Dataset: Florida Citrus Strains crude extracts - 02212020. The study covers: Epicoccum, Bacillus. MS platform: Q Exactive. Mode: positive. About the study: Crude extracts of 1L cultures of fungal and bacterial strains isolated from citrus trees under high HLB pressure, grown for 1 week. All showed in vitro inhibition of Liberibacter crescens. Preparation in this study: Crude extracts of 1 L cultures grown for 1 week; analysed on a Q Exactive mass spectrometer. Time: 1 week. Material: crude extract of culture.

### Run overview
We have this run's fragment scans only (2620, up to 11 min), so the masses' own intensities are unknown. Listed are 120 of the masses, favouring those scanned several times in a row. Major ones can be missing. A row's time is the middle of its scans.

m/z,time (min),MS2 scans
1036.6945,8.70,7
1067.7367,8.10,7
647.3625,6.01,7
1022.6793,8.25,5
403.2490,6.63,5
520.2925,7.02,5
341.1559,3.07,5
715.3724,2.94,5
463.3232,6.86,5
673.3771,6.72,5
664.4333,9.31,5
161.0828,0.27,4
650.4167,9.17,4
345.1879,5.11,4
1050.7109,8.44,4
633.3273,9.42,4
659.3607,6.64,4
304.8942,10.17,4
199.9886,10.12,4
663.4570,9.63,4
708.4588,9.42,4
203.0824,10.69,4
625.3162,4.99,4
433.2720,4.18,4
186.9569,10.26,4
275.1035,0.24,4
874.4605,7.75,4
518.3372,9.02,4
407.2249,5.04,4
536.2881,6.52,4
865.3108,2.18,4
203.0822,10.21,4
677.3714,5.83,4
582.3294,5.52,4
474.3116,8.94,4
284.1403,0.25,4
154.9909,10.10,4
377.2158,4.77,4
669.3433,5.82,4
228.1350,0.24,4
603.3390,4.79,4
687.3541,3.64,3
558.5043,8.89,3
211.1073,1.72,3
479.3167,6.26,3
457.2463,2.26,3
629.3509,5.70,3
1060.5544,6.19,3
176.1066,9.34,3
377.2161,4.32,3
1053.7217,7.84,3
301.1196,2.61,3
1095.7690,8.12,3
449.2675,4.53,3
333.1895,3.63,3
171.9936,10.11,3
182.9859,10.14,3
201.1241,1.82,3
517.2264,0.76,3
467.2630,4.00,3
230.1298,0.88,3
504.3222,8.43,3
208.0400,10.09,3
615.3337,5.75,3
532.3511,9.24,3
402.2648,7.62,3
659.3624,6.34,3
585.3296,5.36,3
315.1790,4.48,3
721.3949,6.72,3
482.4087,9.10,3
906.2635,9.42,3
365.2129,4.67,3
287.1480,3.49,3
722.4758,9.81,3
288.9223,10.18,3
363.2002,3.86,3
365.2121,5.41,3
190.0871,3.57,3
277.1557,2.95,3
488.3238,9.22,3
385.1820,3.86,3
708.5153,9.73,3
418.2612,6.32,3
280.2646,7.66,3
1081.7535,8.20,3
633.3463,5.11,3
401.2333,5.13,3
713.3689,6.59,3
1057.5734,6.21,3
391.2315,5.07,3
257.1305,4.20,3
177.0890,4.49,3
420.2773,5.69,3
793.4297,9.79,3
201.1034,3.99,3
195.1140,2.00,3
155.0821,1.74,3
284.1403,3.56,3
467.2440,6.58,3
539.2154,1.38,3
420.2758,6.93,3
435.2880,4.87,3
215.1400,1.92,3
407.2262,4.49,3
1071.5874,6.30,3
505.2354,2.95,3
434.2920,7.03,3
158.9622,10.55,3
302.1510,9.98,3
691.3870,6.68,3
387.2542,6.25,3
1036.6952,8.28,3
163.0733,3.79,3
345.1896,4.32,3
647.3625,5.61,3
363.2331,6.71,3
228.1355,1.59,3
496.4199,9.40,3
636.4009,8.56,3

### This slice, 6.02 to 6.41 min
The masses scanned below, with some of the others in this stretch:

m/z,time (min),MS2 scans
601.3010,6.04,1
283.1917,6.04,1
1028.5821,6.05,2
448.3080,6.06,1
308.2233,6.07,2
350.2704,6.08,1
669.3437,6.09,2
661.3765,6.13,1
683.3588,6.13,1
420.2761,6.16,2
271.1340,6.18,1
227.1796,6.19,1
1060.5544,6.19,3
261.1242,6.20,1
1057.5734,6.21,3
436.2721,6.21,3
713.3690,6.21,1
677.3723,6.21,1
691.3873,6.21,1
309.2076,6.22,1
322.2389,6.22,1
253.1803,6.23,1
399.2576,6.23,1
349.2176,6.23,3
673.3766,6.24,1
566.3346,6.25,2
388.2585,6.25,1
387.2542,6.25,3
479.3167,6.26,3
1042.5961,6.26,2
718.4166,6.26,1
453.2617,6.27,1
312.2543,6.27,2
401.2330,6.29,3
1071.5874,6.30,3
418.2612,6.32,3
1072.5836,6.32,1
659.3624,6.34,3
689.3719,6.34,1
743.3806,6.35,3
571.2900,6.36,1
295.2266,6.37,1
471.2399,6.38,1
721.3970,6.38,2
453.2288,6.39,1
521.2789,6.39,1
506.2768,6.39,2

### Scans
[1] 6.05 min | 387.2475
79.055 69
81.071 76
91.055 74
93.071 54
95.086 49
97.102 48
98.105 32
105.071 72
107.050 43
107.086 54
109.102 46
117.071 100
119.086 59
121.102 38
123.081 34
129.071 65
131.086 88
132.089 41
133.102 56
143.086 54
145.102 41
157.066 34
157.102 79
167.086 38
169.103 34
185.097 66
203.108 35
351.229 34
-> Fragments with one fitting formula: 157.102 C12H13+, 145.102 C11H13+, 143.086 C11H11+, 133.102 C10H13+, 131.086 C10H11+, 129.071 C10H9+, 123.081 C8H11O+, 121.102 C9H13+, 119.086 C9H11+, 117.071 C9H9+, 109.102 C8H13+, 107.086 C8H11+, 107.050 C7H7O+, 105.071 C8H9+, 97.102 C7H13+, 95.086 C7H11+, 93.071 C7H9+, 91.055 C7H7+, 81.071 C6H9+, 79.055 C6H7+. Commonly read as 91.055 (benzyl or tropylium), though other structures fit. Tentative formulas, best first: C23H35N2OS+, score 0.26.

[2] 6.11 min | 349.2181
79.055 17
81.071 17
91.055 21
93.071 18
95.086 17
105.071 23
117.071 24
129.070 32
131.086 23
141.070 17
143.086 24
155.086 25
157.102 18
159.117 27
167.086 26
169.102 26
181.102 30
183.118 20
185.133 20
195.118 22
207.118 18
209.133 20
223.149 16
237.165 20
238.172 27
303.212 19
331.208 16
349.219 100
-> Ion formula C24H29O2+; adduct and structure open.
Annotated peaks: m/z 79.055 C6H7+; m/z 81.071 C6H9+; m/z 91.055 C7H7+; m/z 93.071 C7H9+; m/z 95.086 C7H11+; m/z 105.071 C8H9+; m/z 117.071 C9H9+; m/z 129.070 C10H9+; m/z 131.086 C10H11+; m/z 141.070 C11H9+; m/z 143.086 C11H11+; m/z 155.086 C12H11+; m/z 157.102 C12H13+; m/z 159.117 C12H15+; m/z 167.086 C13H11+; m/z 169.102 C13H13+; m/z 181.102 C14H13+; m/z 183.118 C14H15+; m/z 185.133 C14H17+; m/z 195.118 C15H15+; m/z 207.118 C16H15+; m/z 209.133 C16H17+; m/z 223.149 C17H19+; m/z 237.165 C18H21+; m/z 238.172 C18H22+•; m/z 303.212 C23H27+ (CH2O2 lost); m/z 331.208 C24H27O+ (H2O lost); m/z 349.219 C24H29O2+ (precursor)

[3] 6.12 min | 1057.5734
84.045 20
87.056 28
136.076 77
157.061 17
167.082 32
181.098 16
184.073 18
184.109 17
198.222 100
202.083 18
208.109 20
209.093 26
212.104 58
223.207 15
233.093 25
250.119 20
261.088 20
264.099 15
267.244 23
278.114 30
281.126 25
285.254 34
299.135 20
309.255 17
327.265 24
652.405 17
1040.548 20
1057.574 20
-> Ion C49H77N12O14+, likely [M+H]+ of C49H76N12O14; structure open.
Possible structures for C49H76N12O14 [M+H]+ (probability): 0.16 Iturin A-4, CC(C)CCCCCCCCCC1CC(O)=NC(CC(N)=O)C(O)=NC(Cc2ccc(O)cc2)C(O)=NC(CC(N)=O)C(O)=NC(CCC(N)=O)C(=O)N2CCCC2C(O)=NC(CC(N)=O)C(O)=NC(CO)C(O)=N1; 0.06 C-15 iturin A, CCC(C)CCCCCCCCC1CC(=O)NC(CC(N)=O)C(=O)NC(Cc2ccc(O)cc2)C(=O)NC(CC(N)=O)C(=O)NC(CCC(N)=O)C(=O)N2CCCC2C(=O)NC(CC(N)=O)C(=O)NC(CO)C(=O)N1; 0.78 other
Annotated peaks: m/z 84.045 C4H6NO+; m/z 87.056 C3H7N2O+; m/z 136.076 C8H10NO+; m/z 157.061 C6H9N2O3+; m/z 167.082 C8H11N2O2+; m/z 181.098 C9H13N2O2+; m/z 184.109 C8H14N3O2+; m/z 198.222 C13H28N+; m/z 202.083 C7H12N3O4+; m/z 208.109 C10H14N3O2+; m/z 209.093 C10H13N2O3+; m/z 212.104 C9H14N3O3+; m/z 223.207 C15H27O+; m/z 233.093 C12H13N2O3+; m/z 250.119 C12H16N3O3+; m/z 261.088 C13H13N2O4+; m/z 264.099 C12H14N3O4+; m/z 267.244 C16H31N2O+; m/z 278.114 C13H16N3O4+; m/z 285.254 C16H33N2O2+; m/z 309.255 C18H33N2O2+; m/z 327.265 C18H35N2O3+; m/z 1040.548 C49H74N11O14+ (NH3 lost); m/z 1057.574 C49H77N12O14+ (precursor)

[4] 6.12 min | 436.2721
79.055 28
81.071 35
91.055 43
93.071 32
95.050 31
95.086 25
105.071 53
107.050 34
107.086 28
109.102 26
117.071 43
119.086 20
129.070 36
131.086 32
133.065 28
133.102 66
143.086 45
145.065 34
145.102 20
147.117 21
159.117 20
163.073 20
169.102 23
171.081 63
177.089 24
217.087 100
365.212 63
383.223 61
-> Tentatively Bamemacrolactin E, CC1CCCC=CC=CC(O)CC(O)C(O)C=CC=CC(O)CC=CC=CC(=O)O1 or a related isomer (C24H34O6, [M+NH4]+).
Annotated peaks: m/z 79.055 C6H7+; m/z 81.071 C6H9+; m/z 91.055 C7H7+; m/z 93.071 C7H9+; m/z 95.050 C6H7O+; m/z 95.086 C7H11+; m/z 105.071 C8H9+; m/z 107.050 C7H7O+; m/z 107.086 C8H11+; m/z 109.102 C8H13+; m/z 117.071 C9H9+; m/z 119.086 C9H11+; m/z 129.070 C10H9+; m/z 131.086 C10H11+; m/z 133.065 C9H9O+; m/z 133.102 C10H13+; m/z 143.086 C11H11+; m/z 145.065 C10H9O+; m/z 145.102 C11H13+; m/z 147.117 C11H15+; m/z 159.117 C12H15+; m/z 169.102 C13H13+; m/z 171.081 C12H11O+; m/z 217.087 C13H13O3+; m/z 365.212 C24H29O3+; m/z 383.223 C24H31O4+ (2 H2O + NH3 lost)

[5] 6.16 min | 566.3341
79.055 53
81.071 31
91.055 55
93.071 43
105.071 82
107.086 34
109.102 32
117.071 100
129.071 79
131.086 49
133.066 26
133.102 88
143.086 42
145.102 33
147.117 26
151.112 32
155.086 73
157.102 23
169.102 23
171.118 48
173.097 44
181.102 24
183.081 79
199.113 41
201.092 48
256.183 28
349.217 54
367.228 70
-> Tentative composition C30H48NO9+.
Annotated peaks: m/z 79.055 C6H7+; m/z 81.071 C6H9+; m/z 91.055 C7H7+; m/z 93.071 C7H9+; m/z 105.071 C8H9+; m/z 107.086 C8H11+; m/z 109.102 C8H13+; m/z 117.071 C9H9+; m/z 129.071 C10H9+; m/z 131.086 C10H11+; m/z 133.066 C9H9O+; m/z 133.102 C10H13+; m/z 143.086 C11H11+; m/z 145.102 C11H13+; m/z 147.117 C11H15+; m/z 151.112 C10H15O+; m/z 155.086 C12H11+; m/z 157.102 C12H13+; m/z 169.102 C13H13+; m/z 171.118 C13H15+; m/z 173.097 C12H13O+; m/z 181.102 C14H13+; m/z 183.081 C13H11O+; m/z 199.113 C14H15O+; m/z 201.092 C13H13O2+; m/z 256.183 C18H24O+•

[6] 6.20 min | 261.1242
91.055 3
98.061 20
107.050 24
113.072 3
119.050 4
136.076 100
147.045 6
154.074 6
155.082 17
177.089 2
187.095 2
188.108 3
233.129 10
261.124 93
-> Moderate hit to cyclo(tyrosyl-prolyl), O=C1NC(Cc2ccc(O)cc2)C(=O)N2CCCC12; C14H16N2O3 as [M+H]+. The formula is firmer than the structure.
Annotated peaks: m/z 98.061 C5H8NO+; m/z 107.050 C7H7O+; m/z 113.072 C5H9N2O+; m/z 119.050 C8H7O+; m/z 136.076 C8H10NO+; m/z 147.045 C9H7O2+; m/z 155.082 C7H11N2O2+; m/z 188.108 C12H14NO+ (C2H3NO2 lost); m/z 233.129 C13H17N2O2+ (CO lost); m/z 261.124 C14H17N2O3+ (precursor)

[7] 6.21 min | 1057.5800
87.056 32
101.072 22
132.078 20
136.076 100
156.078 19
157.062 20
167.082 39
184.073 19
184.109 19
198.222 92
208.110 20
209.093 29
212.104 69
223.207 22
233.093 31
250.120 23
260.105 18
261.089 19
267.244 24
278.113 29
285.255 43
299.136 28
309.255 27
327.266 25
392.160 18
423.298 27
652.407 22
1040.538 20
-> Fragments with one fitting formula: 167.082 C8H11N2O2+, 157.062 C6H9N2O3+, 136.076 C8H10NO+, 87.056 C3H7N2O+. Commonly read as 136.076 (tyrosine immonium), though other structures fit.

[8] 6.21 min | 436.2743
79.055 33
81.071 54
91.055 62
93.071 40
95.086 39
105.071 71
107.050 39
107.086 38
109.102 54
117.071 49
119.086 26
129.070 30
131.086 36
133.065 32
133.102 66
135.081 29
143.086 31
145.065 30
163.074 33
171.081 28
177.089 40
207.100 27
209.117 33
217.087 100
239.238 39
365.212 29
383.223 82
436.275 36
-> Fragments with one fitting formula: 143.086 C11H11+, 135.081 C9H11O+, 133.102 C10H13+, 131.086 C10H11+, 129.070 C10H9+, 119.086 C9H11+, 117.071 C9H9+, 109.102 C8H13+, 107.086 C8H11+, 107.050 C7H7O+, 105.071 C8H9+, 95.086 C7H11+, 93.071 C7H9+, 91.055 C7H7+, 81.071 C6H9+, 79.055 C6H7+. Commonly read as 91.055 (benzyl or tropylium), though other structures fit.

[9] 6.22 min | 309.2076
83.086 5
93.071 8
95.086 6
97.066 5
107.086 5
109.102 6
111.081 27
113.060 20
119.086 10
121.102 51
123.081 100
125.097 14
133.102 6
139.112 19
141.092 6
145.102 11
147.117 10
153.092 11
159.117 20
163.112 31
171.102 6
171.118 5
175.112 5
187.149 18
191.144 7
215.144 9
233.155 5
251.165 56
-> Ion formula C18H29O4+; adduct and structure open.
Annotated peaks: m/z 83.086 C6H11+; m/z 93.071 C7H9+; m/z 95.086 C7H11+; m/z 97.066 C6H9O+; m/z 107.086 C8H11+; m/z 109.102 C8H13+; m/z 111.081 C7H11O+; m/z 113.060 C6H9O2+; m/z 119.086 C9H11+; m/z 121.102 C9H13+; m/z 123.081 C8H11O+; m/z 125.097 C8H13O+; m/z 133.102 C10H13+; m/z 139.112 C9H15O+; m/z 141.092 C8H13O2+; m/z 145.102 C11H13+; m/z 147.117 C11H15+; m/z 153.092 C9H13O2+; m/z 159.117 C12H15+; m/z 163.112 C11H15O+; m/z 171.102 C9H15O3+; m/z 175.112 C12H15O+; m/z 187.149 C14H19+; m/z 191.144 C13H19O+; m/z 215.144 C15H19O+; m/z 233.155 C15H21O2+ (C3H8O2 lost); m/z 251.165 C15H23O3+ (C3H6O lost)

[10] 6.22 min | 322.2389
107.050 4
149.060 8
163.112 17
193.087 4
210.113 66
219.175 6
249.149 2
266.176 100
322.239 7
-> Ion C19H32NO3+, likely [M+H]+ of C19H31NO3; structure open.
Possible structures for C19H31NO3 [M+H]+ (probability): 0.13 CC(C)(C)c1cc(CCC(=O)NCCO)cc(C(C)(C)C)c1O; 0.04 CC(C)(C)c1cc(CCC(=O)OCCN)cc(C(C)(C)C)c1O (in silico); 0.83 other
Annotated peaks: m/z 149.060 C9H9O2+; m/z 163.112 C11H15O+; m/z 210.113 C11H16NO3+; m/z 219.175 C15H23O+; m/z 266.176 C15H24NO3+ (C4H8 lost); m/z 322.239 C19H32NO3+ (precursor)

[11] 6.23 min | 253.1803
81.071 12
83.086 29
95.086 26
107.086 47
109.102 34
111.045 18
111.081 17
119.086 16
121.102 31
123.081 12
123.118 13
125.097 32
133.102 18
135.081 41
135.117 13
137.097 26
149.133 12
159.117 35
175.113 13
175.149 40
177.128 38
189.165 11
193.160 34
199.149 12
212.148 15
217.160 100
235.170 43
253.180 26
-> Ion formula C15H25O3+; adduct and structure open.
Annotated peaks: m/z 81.071 C6H9+; m/z 83.086 C6H11+; m/z 95.086 C7H11+; m/z 107.086 C8H11+; m/z 109.102 C8H13+; m/z 111.045 C6H7O2+; m/z 111.081 C7H11O+; m/z 119.086 C9H11+; m/z 121.102 C9H13+; m/z 123.081 C8H11O+; m/z 123.118 C9H15+; m/z 125.097 C8H13O+; m/z 133.102 C10H13+; m/z 135.081 C9H11O+; m/z 135.117 C10H15+; m/z 137.097 C9H13O+; m/z 149.133 C11H17+; m/z 159.117 C12H15+; m/z 175.113 C12H15O+; m/z 175.149 C13H19+ (C2H6O3 lost); m/z 177.128 C12H17O+ (C3H8O2 lost); m/z 189.165 C14H21+ (CH2O2 + H2O lost); m/z 193.160 C13H21O+ (C2H4O2 lost); m/z 199.149 C15H19+ (3 H2O lost); m/z 217.160 C15H21O+ (2 H2O lost); m/z 235.170 C15H23O2+ (H2O lost); m/z 253.180 C15H25O3+ (precursor)

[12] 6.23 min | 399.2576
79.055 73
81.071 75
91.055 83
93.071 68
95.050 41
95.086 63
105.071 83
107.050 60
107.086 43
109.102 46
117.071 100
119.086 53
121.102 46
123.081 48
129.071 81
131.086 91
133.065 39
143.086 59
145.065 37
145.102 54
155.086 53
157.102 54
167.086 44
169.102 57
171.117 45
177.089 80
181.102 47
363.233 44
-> Fragments with one fitting formula: 171.117 C13H15+, 169.102 C13H13+, 157.102 C12H13+, 155.086 C12H11+, 145.102 C11H13+, 143.086 C11H11+, 131.086 C10H11+, 129.071 C10H9+, 123.081 C8H11O+, 121.102 C9H13+, 119.086 C9H11+, 117.071 C9H9+, 109.102 C8H13+, 107.086 C8H11+, 107.050 C7H7O+, 105.071 C8H9+, 95.086 C7H11+, 95.050 C6H7O+, 93.071 C7H9+, 91.055 C7H7+, 81.071 C6H9+, 79.055 C6H7+. Commonly read as 91.055 (benzyl or tropylium), though other structures fit. Tentative formulas, best first: C22H39O4S+, score 0.45.

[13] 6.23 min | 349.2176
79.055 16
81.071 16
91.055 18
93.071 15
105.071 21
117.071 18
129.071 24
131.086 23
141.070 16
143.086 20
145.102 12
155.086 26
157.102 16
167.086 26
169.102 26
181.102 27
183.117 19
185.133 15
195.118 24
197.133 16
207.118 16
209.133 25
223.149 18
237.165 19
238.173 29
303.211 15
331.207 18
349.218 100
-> Ion formula C24H29O2+; adduct and structure open.
Annotated peaks: m/z 79.055 C6H7+; m/z 81.071 C6H9+; m/z 91.055 C7H7+; m/z 93.071 C7H9+; m/z 105.071 C8H9+; m/z 117.071 C9H9+; m/z 129.071 C10H9+; m/z 131.086 C10H11+; m/z 141.070 C11H9+; m/z 143.086 C11H11+; m/z 145.102 C11H13+; m/z 155.086 C12H11+; m/z 157.102 C12H13+; m/z 167.086 C13H11+; m/z 169.102 C13H13+; m/z 181.102 C14H13+; m/z 183.117 C14H15+; m/z 185.133 C14H17+; m/z 195.118 C15H15+; m/z 197.133 C15H17+; m/z 207.118 C16H15+; m/z 209.133 C16H17+; m/z 223.149 C17H19+; m/z 237.165 C18H21+; m/z 238.173 C18H22+•; m/z 303.211 C23H27+ (CH2O2 lost); m/z 331.207 C24H27O+ (H2O lost); m/z 349.218 C24H29O2+ (precursor)

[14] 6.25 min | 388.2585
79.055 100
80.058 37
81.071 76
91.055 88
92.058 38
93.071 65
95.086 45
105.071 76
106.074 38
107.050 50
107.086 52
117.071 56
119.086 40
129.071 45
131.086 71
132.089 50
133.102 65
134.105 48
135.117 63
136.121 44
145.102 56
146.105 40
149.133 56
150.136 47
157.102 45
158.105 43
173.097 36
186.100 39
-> Ion C24H35O4+, likely [M+H]+ of C24H34O4; structure open. What was isolated is the M+1 isotope of that ion.

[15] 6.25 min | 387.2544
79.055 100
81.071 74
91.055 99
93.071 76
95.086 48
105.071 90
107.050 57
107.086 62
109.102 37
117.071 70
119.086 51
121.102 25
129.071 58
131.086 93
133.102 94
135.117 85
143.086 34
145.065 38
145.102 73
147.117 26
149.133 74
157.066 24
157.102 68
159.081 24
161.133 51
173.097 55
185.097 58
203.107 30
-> Ion C24H35O4+, likely [M+H]+ of C24H34O4; structure open.
Annotated peaks: m/z 79.055 C6H7+; m/z 81.071 C6H9+; m/z 91.055 C7H7+; m/z 93.071 C7H9+; m/z 95.086 C7H11+; m/z 105.071 C8H9+; m/z 107.050 C7H7O+; m/z 107.086 C8H11+; m/z 109.102 C8H13+; m/z 117.071 C9H9+; m/z 119.086 C9H11+; m/z 121.102 C9H13+; m/z 129.071 C10H9+; m/z 131.086 C10H11+; m/z 133.102 C10H13+; m/z 135.117 C10H15+; m/z 143.086 C11H11+; m/z 145.065 C10H9O+; m/z 145.102 C11H13+; m/z 147.117 C11H15+; m/z 149.133 C11H17+; m/z 157.066 C11H9O+; m/z 157.102 C12H13+; m/z 159.081 C11H11O+; m/z 161.133 C12H17+; m/z 173.097 C12H13O+; m/z 185.097 C13H13O+; m/z 203.107 C13H15O2+

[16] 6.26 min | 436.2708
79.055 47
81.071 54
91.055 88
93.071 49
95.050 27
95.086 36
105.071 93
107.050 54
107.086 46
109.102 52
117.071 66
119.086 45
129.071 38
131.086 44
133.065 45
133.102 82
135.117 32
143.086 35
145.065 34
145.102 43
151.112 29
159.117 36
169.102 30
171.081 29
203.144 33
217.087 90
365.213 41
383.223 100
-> Tentatively Bamemacrolactin E, CC1CCCC=CC=CC(O)CC(O)C(O)C=CC=CC(O)CC=CC=CC(=O)O1 or a related isomer (C24H34O6, [M+NH4]+).
Annotated peaks: m/z 79.055 C6H7+; m/z 81.071 C6H9+; m/z 91.055 C7H7+; m/z 93.071 C7H9+; m/z 95.050 C6H7O+; m/z 95.086 C7H11+; m/z 105.071 C8H9+; m/z 107.050 C7H7O+; m/z 107.086 C8H11+; m/z 109.102 C8H13+; m/z 117.071 C9H9+; m/z 119.086 C9H11+; m/z 129.071 C10H9+; m/z 131.086 C10H11+; m/z 133.065 C9H9O+; m/z 133.102 C10H13+; m/z 135.117 C10H15+; m/z 143.086 C11H11+; m/z 145.065 C10H9O+; m/z 145.102 C11H13+; m/z 151.112 C10H15O+; m/z 159.117 C12H15+; m/z 169.102 C13H13+; m/z 171.081 C12H11O+; m/z 203.144 C14H19O+; m/z 217.087 C13H13O3+; m/z 365.213 C24H29O3+; m/z 383.223 C24H31O4+ (2 H2O + NH3 lost)

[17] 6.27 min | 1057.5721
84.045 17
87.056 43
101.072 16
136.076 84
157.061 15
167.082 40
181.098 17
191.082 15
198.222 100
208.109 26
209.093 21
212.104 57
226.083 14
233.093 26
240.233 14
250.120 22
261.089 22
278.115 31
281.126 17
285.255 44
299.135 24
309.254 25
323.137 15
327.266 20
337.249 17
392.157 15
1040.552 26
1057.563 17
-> Ion C49H77N12O14+, likely [M+H]+ of C49H76N12O14; structure open.
Possible structures for C49H76N12O14 [M+H]+ (probability): 0.16 Iturin A-4, CC(C)CCCCCCCCCC1CC(O)=NC(CC(N)=O)C(O)=NC(Cc2ccc(O)cc2)C(O)=NC(CC(N)=O)C(O)=NC(CCC(N)=O)C(=O)N2CCCC2C(O)=NC(CC(N)=O)C(O)=NC(CO)C(O)=N1; 0.06 C-15 iturin A, CCC(C)CCCCCCCCC1CC(=O)NC(CC(N)=O)C(=O)NC(Cc2ccc(O)cc2)C(=O)NC(CC(N)=O)C(=O)NC(CCC(N)=O)C(=O)N2CCCC2C(=O)NC(CC(N)=O)C(=O)NC(CO)C(=O)N1; 0.78 other
Annotated peaks: m/z 84.045 C4H6NO+; m/z 87.056 C3H7N2O+; m/z 101.072 C4H9N2O+; m/z 136.076 C8H10NO+; m/z 157.061 C6H9N2O3+; m/z 167.082 C8H11N2O2+; m/z 181.098 C9H13N2O2+; m/z 191.082 C10H11N2O2+; m/z 198.222 C13H28N+; m/z 208.109 C10H14N3O2+; m/z 209.093 C10H13N2O3+; m/z 212.104 C9H14N3O3+; m/z 226.083 C9H12N3O4+; m/z 233.093 C12H13N2O3+; m/z 240.233 C15H30NO+; m/z 250.120 C12H16N3O3+; m/z 278.115 C13H16N3O4+; m/z 285.255 C16H33N2O2+; m/z 299.135 C11H23O9+; m/z 309.254 C18H33N2O2+; m/z 327.266 C18H35N2O3+; m/z 1057.563 C49H77N12O14+ (precursor)

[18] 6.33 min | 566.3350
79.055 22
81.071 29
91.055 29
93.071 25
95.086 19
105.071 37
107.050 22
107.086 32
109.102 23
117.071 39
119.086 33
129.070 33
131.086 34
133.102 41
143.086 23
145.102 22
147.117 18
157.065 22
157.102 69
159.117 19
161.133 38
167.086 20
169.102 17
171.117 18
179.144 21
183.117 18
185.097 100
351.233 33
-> Tentative composition C30H48NO9+. Another ion of the same compound would help confirm this.
Annotated peaks: m/z 79.055 C6H7+; m/z 81.071 C6H9+; m/z 91.055 C7H7+; m/z 93.071 C7H9+; m/z 95.086 C7H11+; m/z 105.071 C8H9+; m/z 107.050 C7H7O+; m/z 107.086 C8H11+; m/z 109.102 C8H13+; m/z 117.071 C9H9+; m/z 119.086 C9H11+; m/z 129.070 C10H9+; m/z 131.086 C10H11+; m/z 133.102 C10H13+; m/z 143.086 C11H11+; m/z 145.102 C11H13+; m/z 147.117 C11H15+; m/z 157.065 C11H9O+; m/z 157.102 C12H13+; m/z 159.117 C12H15+; m/z 161.133 C12H17+; m/z 167.086 C13H11+; m/z 169.102 C13H13+; m/z 171.117 C13H15+; m/z 179.144 C12H19O+; m/z 183.117 C14H15+; m/z 185.097 C13H13O+

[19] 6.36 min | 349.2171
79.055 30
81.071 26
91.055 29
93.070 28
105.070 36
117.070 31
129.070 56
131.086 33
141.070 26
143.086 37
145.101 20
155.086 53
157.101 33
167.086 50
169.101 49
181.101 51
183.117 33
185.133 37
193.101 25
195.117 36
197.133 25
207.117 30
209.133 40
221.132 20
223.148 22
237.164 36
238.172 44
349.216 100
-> Ion formula C24H29O2+; adduct and structure open.
Annotated peaks: m/z 79.055 C6H7+; m/z 81.071 C6H9+; m/z 91.055 C7H7+; m/z 93.070 C7H9+; m/z 105.070 C8H9+; m/z 117.070 C9H9+; m/z 129.070 C10H9+; m/z 131.086 C10H11+; m/z 141.070 C11H9+; m/z 143.086 C11H11+; m/z 145.101 C11H13+; m/z 155.086 C12H11+; m/z 157.101 C12H13+; m/z 167.086 C13H11+; m/z 169.101 C13H13+; m/z 181.101 C14H13+; m/z 183.117 C14H15+; m/z 185.133 C14H17+; m/z 193.101 C15H13+; m/z 195.117 C15H15+; m/z 197.133 C15H17+; m/z 207.117 C16H15+; m/z 209.133 C16H17+; m/z 349.216 C24H29O2+ (precursor)

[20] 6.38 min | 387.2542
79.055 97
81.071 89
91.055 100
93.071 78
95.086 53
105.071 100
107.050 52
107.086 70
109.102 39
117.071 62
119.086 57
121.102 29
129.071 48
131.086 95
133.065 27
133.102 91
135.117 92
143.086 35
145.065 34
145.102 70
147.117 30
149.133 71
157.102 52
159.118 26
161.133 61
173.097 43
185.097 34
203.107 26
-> Ion C24H35O4+, likely [M+H]+ of C24H34O4; structure open.
Annotated peaks: m/z 79.055 C6H7+; m/z 81.071 C6H9+; m/z 91.055 C7H7+; m/z 93.071 C7H9+; m/z 95.086 C7H11+; m/z 105.071 C8H9+; m/z 107.050 C7H7O+; m/z 107.086 C8H11+; m/z 109.102 C8H13+; m/z 117.071 C9H9+; m/z 119.086 C9H11+; m/z 121.102 C9H13+; m/z 129.071 C10H9+; m/z 131.086 C10H11+; m/z 133.065 C9H9O+; m/z 133.102 C10H13+; m/z 135.117 C10H15+; m/z 143.086 C11H11+; m/z 145.065 C10H9O+; m/z 145.102 C11H13+; m/z 147.117 C11H15+; m/z 149.133 C11H17+; m/z 157.102 C12H13+; m/z 159.118 C12H15+; m/z 161.133 C12H17+; m/z 173.097 C12H13O+; m/z 185.097 C13H13O+; m/z 203.107 C13H15O2+

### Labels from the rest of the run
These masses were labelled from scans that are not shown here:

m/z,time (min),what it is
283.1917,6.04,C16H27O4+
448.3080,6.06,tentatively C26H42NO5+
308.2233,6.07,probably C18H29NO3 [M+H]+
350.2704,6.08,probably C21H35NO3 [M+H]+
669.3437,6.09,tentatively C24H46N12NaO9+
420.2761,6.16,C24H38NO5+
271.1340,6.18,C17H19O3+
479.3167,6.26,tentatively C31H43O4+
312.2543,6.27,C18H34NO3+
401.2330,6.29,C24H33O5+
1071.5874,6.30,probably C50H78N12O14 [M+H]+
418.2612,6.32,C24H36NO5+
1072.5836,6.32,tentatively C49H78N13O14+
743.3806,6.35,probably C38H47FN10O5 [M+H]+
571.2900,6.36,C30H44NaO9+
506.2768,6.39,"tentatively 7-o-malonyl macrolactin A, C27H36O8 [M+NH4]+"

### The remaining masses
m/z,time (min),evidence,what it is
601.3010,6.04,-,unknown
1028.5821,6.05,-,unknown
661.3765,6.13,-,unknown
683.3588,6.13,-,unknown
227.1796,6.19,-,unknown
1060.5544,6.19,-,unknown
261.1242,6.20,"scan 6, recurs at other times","tentatively cyclo(tyrosyl-prolyl) or an isomer, C14H16N2O3 [M+H]+ (perhaps background, or a peak's tail)"
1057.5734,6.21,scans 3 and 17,probably C49H76N12O14 [M+H]+
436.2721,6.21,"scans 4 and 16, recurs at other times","tentatively Bamemacrolactin E or an isomer, C24H34O6 [M+NH4]+ (perhaps background, or a peak's tail)"
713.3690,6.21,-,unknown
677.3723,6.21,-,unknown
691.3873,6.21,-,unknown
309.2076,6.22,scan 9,C18H29O4+
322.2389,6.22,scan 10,probably C19H31NO3 [M+H]+
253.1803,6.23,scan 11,C15H25O3+
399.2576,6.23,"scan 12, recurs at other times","unknown (perhaps background, or a peak's tail)"
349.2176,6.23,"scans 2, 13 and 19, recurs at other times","C24H29O2+ (perhaps background, or a peak's tail)"
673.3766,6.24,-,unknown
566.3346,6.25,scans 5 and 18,tentatively C30H48NO9+
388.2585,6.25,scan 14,perhaps an isotope peak of C24H35O4+
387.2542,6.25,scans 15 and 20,probably C24H34O4 [M+H]+
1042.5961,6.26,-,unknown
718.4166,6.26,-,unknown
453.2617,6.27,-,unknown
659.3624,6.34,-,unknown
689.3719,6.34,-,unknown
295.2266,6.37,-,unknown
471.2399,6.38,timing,probably [M+H-H2O]+ of the molecule that gives 506.2768 (tentatively 7-o-malonyl macrolactin A)
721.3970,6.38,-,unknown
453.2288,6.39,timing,probably [M+H-2H2O]+ of the molecule that gives 506.2768 (tentatively 7-o-malonyl macrolactin A)
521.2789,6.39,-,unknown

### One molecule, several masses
- At 6.39 min, 3 masses probably come from one molecule, tentatively 7-o-malonyl macrolactin A (C27H36O8): 506.2768 [M+NH4]+, 471.2399 [M+H-H2O]+ and 453.2288 [M+H-2H2O]+.